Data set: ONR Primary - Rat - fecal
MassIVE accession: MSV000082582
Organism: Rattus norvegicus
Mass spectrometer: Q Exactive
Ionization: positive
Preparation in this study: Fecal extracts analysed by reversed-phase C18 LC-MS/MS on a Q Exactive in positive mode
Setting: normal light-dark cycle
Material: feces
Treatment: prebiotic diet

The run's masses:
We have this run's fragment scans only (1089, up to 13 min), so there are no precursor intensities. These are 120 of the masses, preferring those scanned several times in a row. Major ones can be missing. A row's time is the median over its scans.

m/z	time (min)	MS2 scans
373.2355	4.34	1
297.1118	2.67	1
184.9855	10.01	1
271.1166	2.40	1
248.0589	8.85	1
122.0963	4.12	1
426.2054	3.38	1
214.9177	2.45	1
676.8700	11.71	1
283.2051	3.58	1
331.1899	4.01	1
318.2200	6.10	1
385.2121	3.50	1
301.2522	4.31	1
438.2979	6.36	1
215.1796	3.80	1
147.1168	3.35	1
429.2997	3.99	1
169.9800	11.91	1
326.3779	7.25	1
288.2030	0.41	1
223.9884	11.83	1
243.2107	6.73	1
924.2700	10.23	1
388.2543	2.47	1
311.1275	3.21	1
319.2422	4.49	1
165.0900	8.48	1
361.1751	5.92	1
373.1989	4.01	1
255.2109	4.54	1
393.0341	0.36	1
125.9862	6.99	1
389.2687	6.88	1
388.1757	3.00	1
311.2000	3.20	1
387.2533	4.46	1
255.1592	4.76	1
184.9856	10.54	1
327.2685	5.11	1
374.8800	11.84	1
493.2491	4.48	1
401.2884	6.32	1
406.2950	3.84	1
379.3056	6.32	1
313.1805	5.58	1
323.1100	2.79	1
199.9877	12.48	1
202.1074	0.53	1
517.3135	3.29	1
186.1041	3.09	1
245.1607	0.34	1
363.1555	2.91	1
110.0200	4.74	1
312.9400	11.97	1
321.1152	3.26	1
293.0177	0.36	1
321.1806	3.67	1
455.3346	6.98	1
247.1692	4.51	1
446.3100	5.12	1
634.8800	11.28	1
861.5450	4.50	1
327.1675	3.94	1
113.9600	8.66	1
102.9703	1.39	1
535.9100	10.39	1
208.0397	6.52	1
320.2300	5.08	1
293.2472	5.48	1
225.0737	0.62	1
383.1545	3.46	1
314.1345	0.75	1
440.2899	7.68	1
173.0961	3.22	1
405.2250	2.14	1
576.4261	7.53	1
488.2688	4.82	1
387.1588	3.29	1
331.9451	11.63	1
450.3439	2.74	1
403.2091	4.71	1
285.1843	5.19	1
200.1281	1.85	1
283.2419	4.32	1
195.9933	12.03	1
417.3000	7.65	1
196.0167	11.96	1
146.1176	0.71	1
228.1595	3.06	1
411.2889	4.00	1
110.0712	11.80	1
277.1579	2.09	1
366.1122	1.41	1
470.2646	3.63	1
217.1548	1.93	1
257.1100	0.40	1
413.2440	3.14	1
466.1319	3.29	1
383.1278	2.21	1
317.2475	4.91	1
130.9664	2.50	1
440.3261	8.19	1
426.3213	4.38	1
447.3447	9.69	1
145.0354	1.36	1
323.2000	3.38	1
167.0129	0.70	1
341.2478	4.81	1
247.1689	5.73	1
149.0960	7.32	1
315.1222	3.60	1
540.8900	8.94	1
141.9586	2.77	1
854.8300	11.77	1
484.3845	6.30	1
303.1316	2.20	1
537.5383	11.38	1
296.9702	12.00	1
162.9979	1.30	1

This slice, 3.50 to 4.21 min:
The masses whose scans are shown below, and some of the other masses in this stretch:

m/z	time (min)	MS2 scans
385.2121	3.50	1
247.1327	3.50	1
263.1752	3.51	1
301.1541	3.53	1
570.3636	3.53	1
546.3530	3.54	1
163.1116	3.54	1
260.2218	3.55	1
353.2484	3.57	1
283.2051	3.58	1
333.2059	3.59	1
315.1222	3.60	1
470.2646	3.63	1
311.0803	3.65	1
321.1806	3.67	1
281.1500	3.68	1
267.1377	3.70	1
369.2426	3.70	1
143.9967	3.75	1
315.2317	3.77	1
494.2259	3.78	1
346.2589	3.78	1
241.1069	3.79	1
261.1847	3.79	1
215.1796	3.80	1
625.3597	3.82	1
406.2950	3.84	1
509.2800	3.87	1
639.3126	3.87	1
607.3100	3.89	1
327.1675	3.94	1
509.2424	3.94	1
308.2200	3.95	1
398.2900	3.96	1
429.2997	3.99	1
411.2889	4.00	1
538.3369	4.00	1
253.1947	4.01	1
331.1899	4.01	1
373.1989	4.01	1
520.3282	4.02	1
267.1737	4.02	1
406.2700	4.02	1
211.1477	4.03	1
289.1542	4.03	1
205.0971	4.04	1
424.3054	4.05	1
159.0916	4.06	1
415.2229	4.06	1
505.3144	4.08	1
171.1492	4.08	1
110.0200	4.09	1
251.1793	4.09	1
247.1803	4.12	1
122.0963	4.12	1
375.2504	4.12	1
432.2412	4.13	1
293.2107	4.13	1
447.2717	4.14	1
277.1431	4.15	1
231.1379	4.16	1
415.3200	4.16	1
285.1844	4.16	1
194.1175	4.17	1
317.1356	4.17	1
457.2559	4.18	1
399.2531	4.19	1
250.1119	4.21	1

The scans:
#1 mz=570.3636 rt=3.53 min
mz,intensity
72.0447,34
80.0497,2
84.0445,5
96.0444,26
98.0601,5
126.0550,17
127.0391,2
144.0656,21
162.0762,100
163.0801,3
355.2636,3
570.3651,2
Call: Likely formula C30H51NO9 ([M+H]+, ion C30H52NO9+). Class: Steroids and steroid derivatives.
Peak formulas, by exact mass:
- 72.0447 C3H6NO+
- 84.0445 C4H6NO+
- 96.0444 C5H6NO+
- 98.0601 C5H8NO+
- 126.0550 C6H8NO2+
- 144.0656 C6H10NO3+
- 162.0762 C6H12NO4+
- 570.3651 C30H52NO9+ (precursor)

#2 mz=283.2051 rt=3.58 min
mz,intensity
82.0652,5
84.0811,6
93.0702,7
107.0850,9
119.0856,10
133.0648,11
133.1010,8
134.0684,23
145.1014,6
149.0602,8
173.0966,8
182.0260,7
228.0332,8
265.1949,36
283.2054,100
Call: Neutral losses: H2O to 265.1949. By mass alone: 145.1014 C11H13+, 133.1010 C10H13+, 119.0856 C9H11+, 107.0850 C8H11+, 93.0702 C7H9+, 82.0652 C5H8N+.

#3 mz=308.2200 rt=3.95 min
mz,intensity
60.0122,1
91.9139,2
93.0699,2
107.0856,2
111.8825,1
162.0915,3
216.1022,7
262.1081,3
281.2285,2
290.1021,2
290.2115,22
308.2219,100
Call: By mass alone: 107.0856 C8H11+, 93.0699 C7H9+.

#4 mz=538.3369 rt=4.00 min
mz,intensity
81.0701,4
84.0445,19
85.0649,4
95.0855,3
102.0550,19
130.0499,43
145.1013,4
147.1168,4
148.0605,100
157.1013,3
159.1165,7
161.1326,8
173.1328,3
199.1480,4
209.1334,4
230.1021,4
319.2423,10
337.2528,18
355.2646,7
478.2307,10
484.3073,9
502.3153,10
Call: Likely formula C29H47NO8 ([M+H]+, ion C29H48NO8+). Class: Steroids and steroid derivatives.
Peak formulas, by exact mass:
- 84.0445 C4H6NO+
- 102.0550 C4H8NO2+
- 130.0499 C5H8NO3+
- 145.1013 C11H13+
- 147.1168 C11H15+
- 148.0605 C5H10NO4+
- 159.1165 C12H15+
- 161.1326 C12H17+
- 199.1480 C15H19+
- 355.2646 C24H35O2+
- 484.3073 C29H42NO5+ (loss of 3 H2O)
- 502.3153 C29H44NO6+ (loss of 2 H2O)

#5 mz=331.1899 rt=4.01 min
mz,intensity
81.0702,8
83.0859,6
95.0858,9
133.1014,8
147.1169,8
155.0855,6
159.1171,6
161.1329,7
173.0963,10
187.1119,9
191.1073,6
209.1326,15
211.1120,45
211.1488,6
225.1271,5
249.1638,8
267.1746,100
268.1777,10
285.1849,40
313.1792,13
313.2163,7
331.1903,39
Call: Tentatively 15-Hydroxy-7-oxodehydroabietic acid, CC(C)(O)c1ccc2c(c1)C(=O)CC1C(C)(C(=O)O)CCCC21C or a related isomer (C20H26O4, [M+H]+). Class: Prenol lipids.
Ranked candidates for C20H26O4 [M+H]+:
- 15-Hydroxy-7-oxodehydroabietic acid, CC(C)(O)c1ccc2c(c1)C(=O)CC1C(C)(C(=O)O)CCCC21C, p=0.24
- C=C(CO)c1ccc2c(c1)C(O)CC1C(C)(C(=O)O)CCCC21C, p=0.12
- something else, p=0.64
Peak formulas, by exact mass:
- 81.0702 C6H9+
- 83.0859 C6H11+
- 95.0858 C7H11+
- 133.1014 C10H13+
- 147.1169 C11H15+
- 155.0855 C12H11+
- 159.1171 C12H15+
- 161.1329 C12H17+
- 173.0963 C12H13O+
- 187.1119 C13H15O+
- 191.1073 C12H15O2+
- 209.1326 C16H17+
- 211.1120 C15H15O+
- 211.1488 C16H19+
- 225.1271 C16H17O+
- 249.1638 C19H21+
- 267.1746 C19H23O+ (loss of CH2O2 + H2O)
- 285.1849 C19H25O2+ (loss of CH2O2)
- 313.1792 C20H25O3+ (loss of H2O)
- 331.1903 C20H27O4+ (precursor)

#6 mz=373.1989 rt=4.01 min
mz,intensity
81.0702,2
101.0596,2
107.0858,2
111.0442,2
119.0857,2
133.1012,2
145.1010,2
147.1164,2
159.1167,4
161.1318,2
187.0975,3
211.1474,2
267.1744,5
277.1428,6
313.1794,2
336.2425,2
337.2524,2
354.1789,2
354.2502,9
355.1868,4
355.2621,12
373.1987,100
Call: Likely formula C20H30O5 ([M+Na]+, ion C20H30NaO5+). This scan alone may not settle the call.
Ranked candidates for C20H30O5 [M+Na]+:
- kamebakaurin, C=C1C(=O)C23C(O)CC4C(C)(C)CCC(O)C4(CO)C2CCC1C3O, p=0.07
- Andrographolide, C=C1CCC2C(C)(CO)C(O)CCC2(C)C1CC=C1C(=O)OCC1O, p=0.04
- Isoscoparin H, C=C1C2CC(=O)C3C4(C)CCCC(C)(CO)C4CC(O)C3(C1O)C2O, p=0.03
- something else, p=0.86
Peak formulas, by exact mass:
- 81.0702 C6H9+
- 101.0596 C5H9O2+
- 107.0858 C8H11+
- 111.0442 C6H7O2+
- 119.0857 C9H11+
- 133.1012 C10H13+
- 145.1010 C11H13+
- 147.1164 C11H15+
- 159.1167 C12H15+
- 161.1318 C12H17+
- 187.0975 C9H15O4+
- 267.1744 C19H23O+
- 277.1428 C16H21O4+ (loss of C4H9NaO)
- 313.1794 C20H25O3+
- 373.1987 C20H30NaO5+ (precursor)

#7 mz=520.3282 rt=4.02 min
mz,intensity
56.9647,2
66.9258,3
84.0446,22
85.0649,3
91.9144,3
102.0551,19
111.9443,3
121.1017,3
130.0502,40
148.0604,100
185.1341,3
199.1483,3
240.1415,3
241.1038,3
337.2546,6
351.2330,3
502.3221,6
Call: Elutes with scan 4, and the two masses fit one molecule, C29H47NO8, as [M+H]+ there and [M+H-H2O]+ here. So this ion is probably C29H46NO7+.
Peak formulas, by exact mass:
- 84.0446 C4H6NO+
- 102.0551 C4H8NO2+
- 130.0502 C5H8NO3+
- 148.0604 C5H10NO4+

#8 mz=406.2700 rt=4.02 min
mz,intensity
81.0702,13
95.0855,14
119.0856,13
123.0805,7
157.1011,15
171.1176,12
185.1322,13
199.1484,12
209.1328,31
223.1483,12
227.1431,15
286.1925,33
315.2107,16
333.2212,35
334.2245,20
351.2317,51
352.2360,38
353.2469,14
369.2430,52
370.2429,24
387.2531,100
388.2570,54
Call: By mass alone: 171.1176 C13H15+, 157.1011 C12H13+, 123.0805 C8H11O+, 119.0856 C9H11+, 95.0855 C7H11+, 81.0702 C6H9+.

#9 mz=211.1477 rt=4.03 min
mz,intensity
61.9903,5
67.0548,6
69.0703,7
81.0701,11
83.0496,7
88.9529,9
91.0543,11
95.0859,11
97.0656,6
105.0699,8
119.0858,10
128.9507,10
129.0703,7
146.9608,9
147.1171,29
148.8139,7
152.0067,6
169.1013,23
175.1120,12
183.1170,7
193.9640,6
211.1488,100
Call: Tentative composition C16H19+. May be an in-source fragment.
Peak formulas, by exact mass:
- 67.0548 C5H7+
- 69.0703 C5H9+
- 81.0701 C6H9+
- 91.0543 C7H7+
- 95.0859 C7H11+
- 105.0699 C8H9+
- 119.0858 C9H11+ (loss of C7H8)
- 129.0703 C10H9+ (loss of C6H10)
- 147.1171 C11H15+ (loss of C5H4)
- 169.1013 C13H13+ (loss of C3H6)
- 183.1170 C14H15+ (loss of C2H4)
- 211.1488 C16H19+ (precursor)

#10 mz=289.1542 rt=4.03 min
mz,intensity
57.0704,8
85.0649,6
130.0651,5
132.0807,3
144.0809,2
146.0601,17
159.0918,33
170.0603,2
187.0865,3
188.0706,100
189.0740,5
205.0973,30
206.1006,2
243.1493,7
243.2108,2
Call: Neutral formula C16H20N2O3 ([M+H]+); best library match Trp-C5:0, SMILES CCCCC(=O)NC(Cc1c[nH]c2ccccc12)C(=O)O. No standard was run, so an isomer is possible.
Peak formulas, by exact mass:
- 57.0704 C4H9+ from *CCCC
- 85.0649 C5H9O+ from *C(=O)CCCC
- 130.0651 C9H8N+ indolylmethyl (quinolinium)
- 132.0807 C9H10N+ from *Cc1c[nH]c2ccccc12
- 144.0809 C10H10N+
- 146.0601 C9H8NO+
- 159.0918 C10H11N2+ tryptophan immonium
- 170.0603 C11H8NO+
- 187.0865 C11H11N2O+
- 188.0706 C11H10NO2+ from *C(Cc1c[nH]c2ccccc12)C(=O)O
- 205.0973 C11H13N2O2+ from *NC(Cc1c[nH]c2ccccc12)C(=O)O
- 243.1493 C15H19N2O+ (loss of CH2O2)

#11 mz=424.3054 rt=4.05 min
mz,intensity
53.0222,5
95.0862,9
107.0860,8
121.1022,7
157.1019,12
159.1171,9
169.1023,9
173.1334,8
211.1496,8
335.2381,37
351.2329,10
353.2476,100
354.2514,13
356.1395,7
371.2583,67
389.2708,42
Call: Ion formula C24H42NO5+; adduct and structure open.
Peak formulas, by exact mass:
- 95.0862 C7H11+
- 107.0860 C8H11+
- 121.1022 C9H13+
- 157.1019 C12H13+
- 159.1171 C12H15+
- 169.1023 C13H13+
- 173.1334 C13H17+
- 335.2381 C24H31O+
- 353.2476 C24H33O2+
- 371.2583 C24H35O3+ (loss of 2 H2O + NH3)
- 389.2708 C24H37O4+ (loss of H2O + NH3)

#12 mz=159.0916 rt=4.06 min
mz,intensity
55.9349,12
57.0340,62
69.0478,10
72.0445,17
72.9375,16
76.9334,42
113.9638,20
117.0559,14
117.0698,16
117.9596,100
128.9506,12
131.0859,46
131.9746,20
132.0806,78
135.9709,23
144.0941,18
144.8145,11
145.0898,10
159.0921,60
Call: Tentative composition C10H11N2+. Another ion of the same compound would help confirm this.

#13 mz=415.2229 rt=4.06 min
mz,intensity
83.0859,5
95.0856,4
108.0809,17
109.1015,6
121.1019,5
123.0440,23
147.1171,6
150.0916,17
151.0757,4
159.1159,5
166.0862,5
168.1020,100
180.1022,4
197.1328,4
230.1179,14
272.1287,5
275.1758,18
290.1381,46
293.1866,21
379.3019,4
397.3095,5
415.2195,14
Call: Tentative composition C23H31N2O5+.
Peak formulas, by exact mass:
- 83.0859 C6H11+
- 95.0856 C7H11+
- 108.0809 C7H10N+
- 109.1015 C8H13+
- 121.1019 C9H13+
- 123.0440 C7H7O2+
- 147.1171 C11H15+
- 150.0916 C9H12NO+
- 151.0757 C9H11O2+
- 166.0862 C9H12NO2+
- 168.1020 C9H14NO2+
- 180.1022 C10H14NO2+
- 197.1328 C15H17+
- 230.1179 C14H16NO2+
- 272.1287 C16H18NO3+
- 275.1758 C16H23N2O2+
- 290.1381 C16H20NO4+
- 293.1866 C16H25N2O3+
- 415.2195 C23H31N2O5+ (precursor)

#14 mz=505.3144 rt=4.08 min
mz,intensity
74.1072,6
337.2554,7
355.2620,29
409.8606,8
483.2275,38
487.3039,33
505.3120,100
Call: Tentative composition C27H46NaO7+. This scan alone may not settle the call.
Peak formulas, by exact mass:
- 355.2620 C22H36NaO2+
- 487.3039 C27H44NaO6+ (loss of H2O)
- 505.3120 C27H46NaO7+ (precursor)

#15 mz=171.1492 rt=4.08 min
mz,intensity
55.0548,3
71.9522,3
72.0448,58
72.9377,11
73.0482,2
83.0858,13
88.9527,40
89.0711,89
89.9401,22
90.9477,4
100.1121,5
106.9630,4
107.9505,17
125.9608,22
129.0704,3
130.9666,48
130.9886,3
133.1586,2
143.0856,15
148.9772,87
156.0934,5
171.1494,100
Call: Tentatively 3-Cyclohexyl-1,1-dimethylurea, CN(C)C(=O)NC1CCCCC1 (C9H18N2O, [M+H]+).

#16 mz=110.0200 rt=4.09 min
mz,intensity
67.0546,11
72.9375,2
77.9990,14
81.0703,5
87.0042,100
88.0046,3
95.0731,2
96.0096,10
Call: Likely inorganic or metal-containing ion. This scan alone may not settle the call.

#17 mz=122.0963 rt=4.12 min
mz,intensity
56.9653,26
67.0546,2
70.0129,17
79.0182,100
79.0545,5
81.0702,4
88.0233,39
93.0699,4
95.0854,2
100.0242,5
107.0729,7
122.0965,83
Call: Ion formula C8H12N+; adduct and structure open. This scan alone may not settle the call. Some main peaks are unassigned, so the spectrum may be mixed.

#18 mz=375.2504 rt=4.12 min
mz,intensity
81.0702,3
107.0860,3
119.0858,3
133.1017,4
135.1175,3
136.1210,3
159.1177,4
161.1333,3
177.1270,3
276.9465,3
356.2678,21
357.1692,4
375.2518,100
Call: Tentative composition C21H36NaO4+. This scan alone may not settle the call.

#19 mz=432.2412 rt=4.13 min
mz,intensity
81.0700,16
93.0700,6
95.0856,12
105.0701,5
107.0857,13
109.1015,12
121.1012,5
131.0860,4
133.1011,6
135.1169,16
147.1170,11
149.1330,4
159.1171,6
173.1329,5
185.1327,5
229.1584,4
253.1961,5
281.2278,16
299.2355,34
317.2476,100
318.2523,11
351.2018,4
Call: By mass alone: 159.1171 C12H15+, 147.1170 C11H15+, 135.1169 C10H15+, 133.1011 C10H13+, 121.1012 C9H13+, 109.1015 C8H13+, 107.0857 C8H11+, 95.0856 C7H11+, 93.0700 C7H9+, 81.0700 C6H9+. Ranked ion formulas (unconfirmed): C24H35ClN3O2+ 0.42.

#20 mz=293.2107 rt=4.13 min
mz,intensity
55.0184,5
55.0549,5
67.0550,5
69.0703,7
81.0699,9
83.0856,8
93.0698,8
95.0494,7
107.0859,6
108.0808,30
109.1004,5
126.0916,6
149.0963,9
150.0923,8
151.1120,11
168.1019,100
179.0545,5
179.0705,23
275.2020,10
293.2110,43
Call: Ion formula C18H29O3+; adduct and structure open. Some main peaks are unassigned, so the spectrum may be mixed.

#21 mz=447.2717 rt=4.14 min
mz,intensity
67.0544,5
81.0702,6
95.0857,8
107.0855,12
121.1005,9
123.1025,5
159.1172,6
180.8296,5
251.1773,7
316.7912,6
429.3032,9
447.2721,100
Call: Tentative composition C24H40NaO6+.
Peak formulas, by exact mass:
- 67.0544 C5H7+
- 81.0702 C6H9+
- 95.0857 C7H11+
- 107.0855 C8H11+
- 121.1005 C9H13+
- 159.1172 C12H15+
- 447.2721 C24H40NaO6+ (precursor)

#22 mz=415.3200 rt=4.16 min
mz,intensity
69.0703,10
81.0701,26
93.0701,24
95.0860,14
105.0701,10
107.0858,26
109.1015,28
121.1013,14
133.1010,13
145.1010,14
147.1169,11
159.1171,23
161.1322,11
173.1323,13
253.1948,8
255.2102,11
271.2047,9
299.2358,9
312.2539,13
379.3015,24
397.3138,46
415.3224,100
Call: Ion formula C27H43O3+; adduct and structure open. Class: Steroids and steroid derivatives.
Peak formulas, by exact mass:
- 69.0703 C5H9+
- 81.0701 C6H9+
- 93.0701 C7H9+
- 95.0860 C7H11+
- 105.0701 C8H9+
- 107.0858 C8H11+
- 109.1015 C8H13+
- 121.1013 C9H13+
- 133.1010 C10H13+
- 145.1010 C11H13+
- 147.1169 C11H15+
- 159.1171 C12H15+
- 161.1322 C12H17+
- 173.1323 C13H17+
- 253.1948 C19H25+
- 255.2102 C19H27+
- 379.3015 C27H39O+ (loss of 2 H2O)
- 415.3224 C27H43O3+ (precursor)

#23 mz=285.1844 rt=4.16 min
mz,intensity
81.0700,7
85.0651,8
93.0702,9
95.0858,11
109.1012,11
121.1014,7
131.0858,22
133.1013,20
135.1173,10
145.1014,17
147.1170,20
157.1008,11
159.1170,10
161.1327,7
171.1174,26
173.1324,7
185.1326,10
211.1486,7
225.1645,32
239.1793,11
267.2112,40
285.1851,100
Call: Ion formula C19H25O2+; adduct and structure open.
Peak formulas, by exact mass:
- 81.0700 C6H9+
- 85.0651 C5H9O+
- 93.0702 C7H9+
- 95.0858 C7H11+
- 109.1012 C8H13+
- 121.1014 C9H13+
- 131.0858 C10H11+
- 133.1013 C10H13+
- 135.1173 C10H15+
- 145.1014 C11H13+
- 147.1170 C11H15+
- 157.1008 C12H13+
- 159.1170 C12H15+
- 161.1327 C12H17+
- 171.1174 C13H15+
- 173.1324 C13H17+
- 185.1326 C14H17+
- 211.1486 C16H19+ (loss of C3H6O2)
- 225.1645 C17H21+ (loss of C2H4O2)
- 239.1793 C18H23+ (loss of CH2O2)
- 285.1851 C19H25O2+ (precursor)

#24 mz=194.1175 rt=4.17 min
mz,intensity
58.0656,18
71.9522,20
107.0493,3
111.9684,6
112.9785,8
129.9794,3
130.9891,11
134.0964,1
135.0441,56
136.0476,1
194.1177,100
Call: Likely formula C11H16NO2 ([M]+, ion C11H16NO2+).
Ranked candidates for C11H16NO2 [M]+:
- (4-carboxyphenyl)methyl-trimethylazanium, C[N+](C)(C)Cc1ccc(C(=O)O)cc1, p=0.48
- (3-carboxyphenyl)methyl-trimethylazanium, C[N+](C)(C)Cc1cccc(C(=O)O)c1, p=0.03
- something else, p=0.49
Peak formulas, by exact mass:
- 58.0656 C3H8N+
- 107.0493 C7H7O+ (loss of C4H9NO)
- 135.0441 C8H7O2+ (loss of C3H9N)
- 194.1177 C11H16NO2+ (precursor)

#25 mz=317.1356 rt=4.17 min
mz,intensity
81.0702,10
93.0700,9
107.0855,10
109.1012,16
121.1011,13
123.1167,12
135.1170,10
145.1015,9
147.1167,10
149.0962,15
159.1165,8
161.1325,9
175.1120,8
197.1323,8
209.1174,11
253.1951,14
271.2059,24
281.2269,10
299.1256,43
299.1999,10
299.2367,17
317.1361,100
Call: Likely formula C16H22O5 ([M+Na]+, ion C16H22NaO5+).
Peak formulas, by exact mass:
- 81.0702 C6H9+
- 93.0700 C7H9+
- 107.0855 C8H11+
- 109.1012 C8H13+
- 121.1011 C9H13+
- 123.1167 C9H15+
- 135.1170 C10H15+
- 145.1015 C11H13+
- 147.1167 C11H15+
- 149.0962 C10H13O+
- 159.1165 C12H15+
- 161.1325 C12H17+
- 175.1120 C12H15O+
- 197.1323 C15H17+
- 209.1174 C12H17O3+
- 299.1256 C16H20NaO4+ (loss of H2O)
- 317.1361 C16H22NaO5+ (precursor)

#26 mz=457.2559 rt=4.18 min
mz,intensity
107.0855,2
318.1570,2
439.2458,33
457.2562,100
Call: Tentative composition C25H38NaO6+.
Peak formulas, by exact mass:
- 107.0855 C8H11+
- 439.2458 C25H36NaO5+ (loss of H2O)
- 457.2562 C25H38NaO6+ (precursor)

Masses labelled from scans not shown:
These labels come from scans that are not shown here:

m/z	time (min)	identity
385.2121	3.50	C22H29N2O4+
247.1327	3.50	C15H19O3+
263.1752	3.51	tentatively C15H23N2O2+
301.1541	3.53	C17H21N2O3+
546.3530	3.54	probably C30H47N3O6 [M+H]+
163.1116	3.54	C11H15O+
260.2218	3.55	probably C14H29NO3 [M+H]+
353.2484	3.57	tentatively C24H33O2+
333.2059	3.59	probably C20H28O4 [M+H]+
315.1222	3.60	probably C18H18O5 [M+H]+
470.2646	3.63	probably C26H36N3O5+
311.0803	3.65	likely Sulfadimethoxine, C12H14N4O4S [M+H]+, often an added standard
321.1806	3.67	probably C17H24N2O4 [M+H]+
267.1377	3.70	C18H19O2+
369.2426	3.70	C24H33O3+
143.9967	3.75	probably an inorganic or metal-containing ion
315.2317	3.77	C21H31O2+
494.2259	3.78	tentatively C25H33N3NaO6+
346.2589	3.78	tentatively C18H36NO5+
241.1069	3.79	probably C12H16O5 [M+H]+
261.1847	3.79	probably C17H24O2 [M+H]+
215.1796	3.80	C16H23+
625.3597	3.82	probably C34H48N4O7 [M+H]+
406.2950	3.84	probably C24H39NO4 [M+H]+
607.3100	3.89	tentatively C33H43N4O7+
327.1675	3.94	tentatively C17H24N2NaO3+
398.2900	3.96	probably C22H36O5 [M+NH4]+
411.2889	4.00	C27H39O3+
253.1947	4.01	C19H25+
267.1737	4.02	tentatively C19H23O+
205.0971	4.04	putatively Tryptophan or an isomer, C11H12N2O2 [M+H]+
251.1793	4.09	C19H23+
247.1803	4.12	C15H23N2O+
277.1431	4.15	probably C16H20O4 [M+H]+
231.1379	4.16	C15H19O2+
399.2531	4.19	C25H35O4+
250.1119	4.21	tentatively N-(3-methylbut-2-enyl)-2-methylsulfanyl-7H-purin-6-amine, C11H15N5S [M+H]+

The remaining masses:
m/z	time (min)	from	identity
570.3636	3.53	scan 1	probably C30H51NO9 [M+H]+
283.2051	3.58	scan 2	unassigned
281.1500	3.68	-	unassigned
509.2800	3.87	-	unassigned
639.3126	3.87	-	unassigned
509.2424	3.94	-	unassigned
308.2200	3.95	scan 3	unassigned
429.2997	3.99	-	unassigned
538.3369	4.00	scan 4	probably C29H47NO8 [M+H]+
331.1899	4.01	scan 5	tentatively 15-Hydroxy-7-oxodehydroabietic acid or an isomer, C20H26O4 [M+H]+
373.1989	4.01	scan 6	probably C20H30O5 [M+Na]+
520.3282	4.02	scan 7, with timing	probably [M+H-H2O]+ of the molecule that gives 538.3369 (C29H47NO8)
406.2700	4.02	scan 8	unassigned
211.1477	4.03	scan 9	tentatively C16H19+
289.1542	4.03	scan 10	putatively Trp-C5:0, C16H20N2O3 [M+H]+
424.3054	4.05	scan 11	C24H42NO5+
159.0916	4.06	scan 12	tentatively C10H11N2+
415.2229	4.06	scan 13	tentatively C23H31N2O5+
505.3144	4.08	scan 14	tentatively C27H46NaO7+
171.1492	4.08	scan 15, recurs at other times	tentatively 3-Cyclohexyl-1,1-dimethylurea, C9H18N2O [M+H]+ (perhaps background, or a peak's tail)
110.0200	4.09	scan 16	probably an inorganic or metal-containing ion
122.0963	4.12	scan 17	probably C8H12N+ (the spectrum may be mixed)
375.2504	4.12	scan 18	tentatively C21H36NaO4+
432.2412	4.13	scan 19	unassigned
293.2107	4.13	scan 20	probably C18H29O3+ (the spectrum may be mixed)
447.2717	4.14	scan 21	tentatively C24H40NaO6+
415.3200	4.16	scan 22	C27H43O3+
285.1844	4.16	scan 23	C19H25O2+
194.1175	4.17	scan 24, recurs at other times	probably C11H16NO2 [M]+ (perhaps background, or a peak's tail)
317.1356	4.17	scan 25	probably C16H22O5 [M+Na]+
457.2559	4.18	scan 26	tentatively C25H38NaO6+

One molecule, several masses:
- At 4.00 min, 2 masses probably come from one molecule, C29H47NO8: 538.3369 [M+H]+ and 520.3282 [M+H-H2O]+.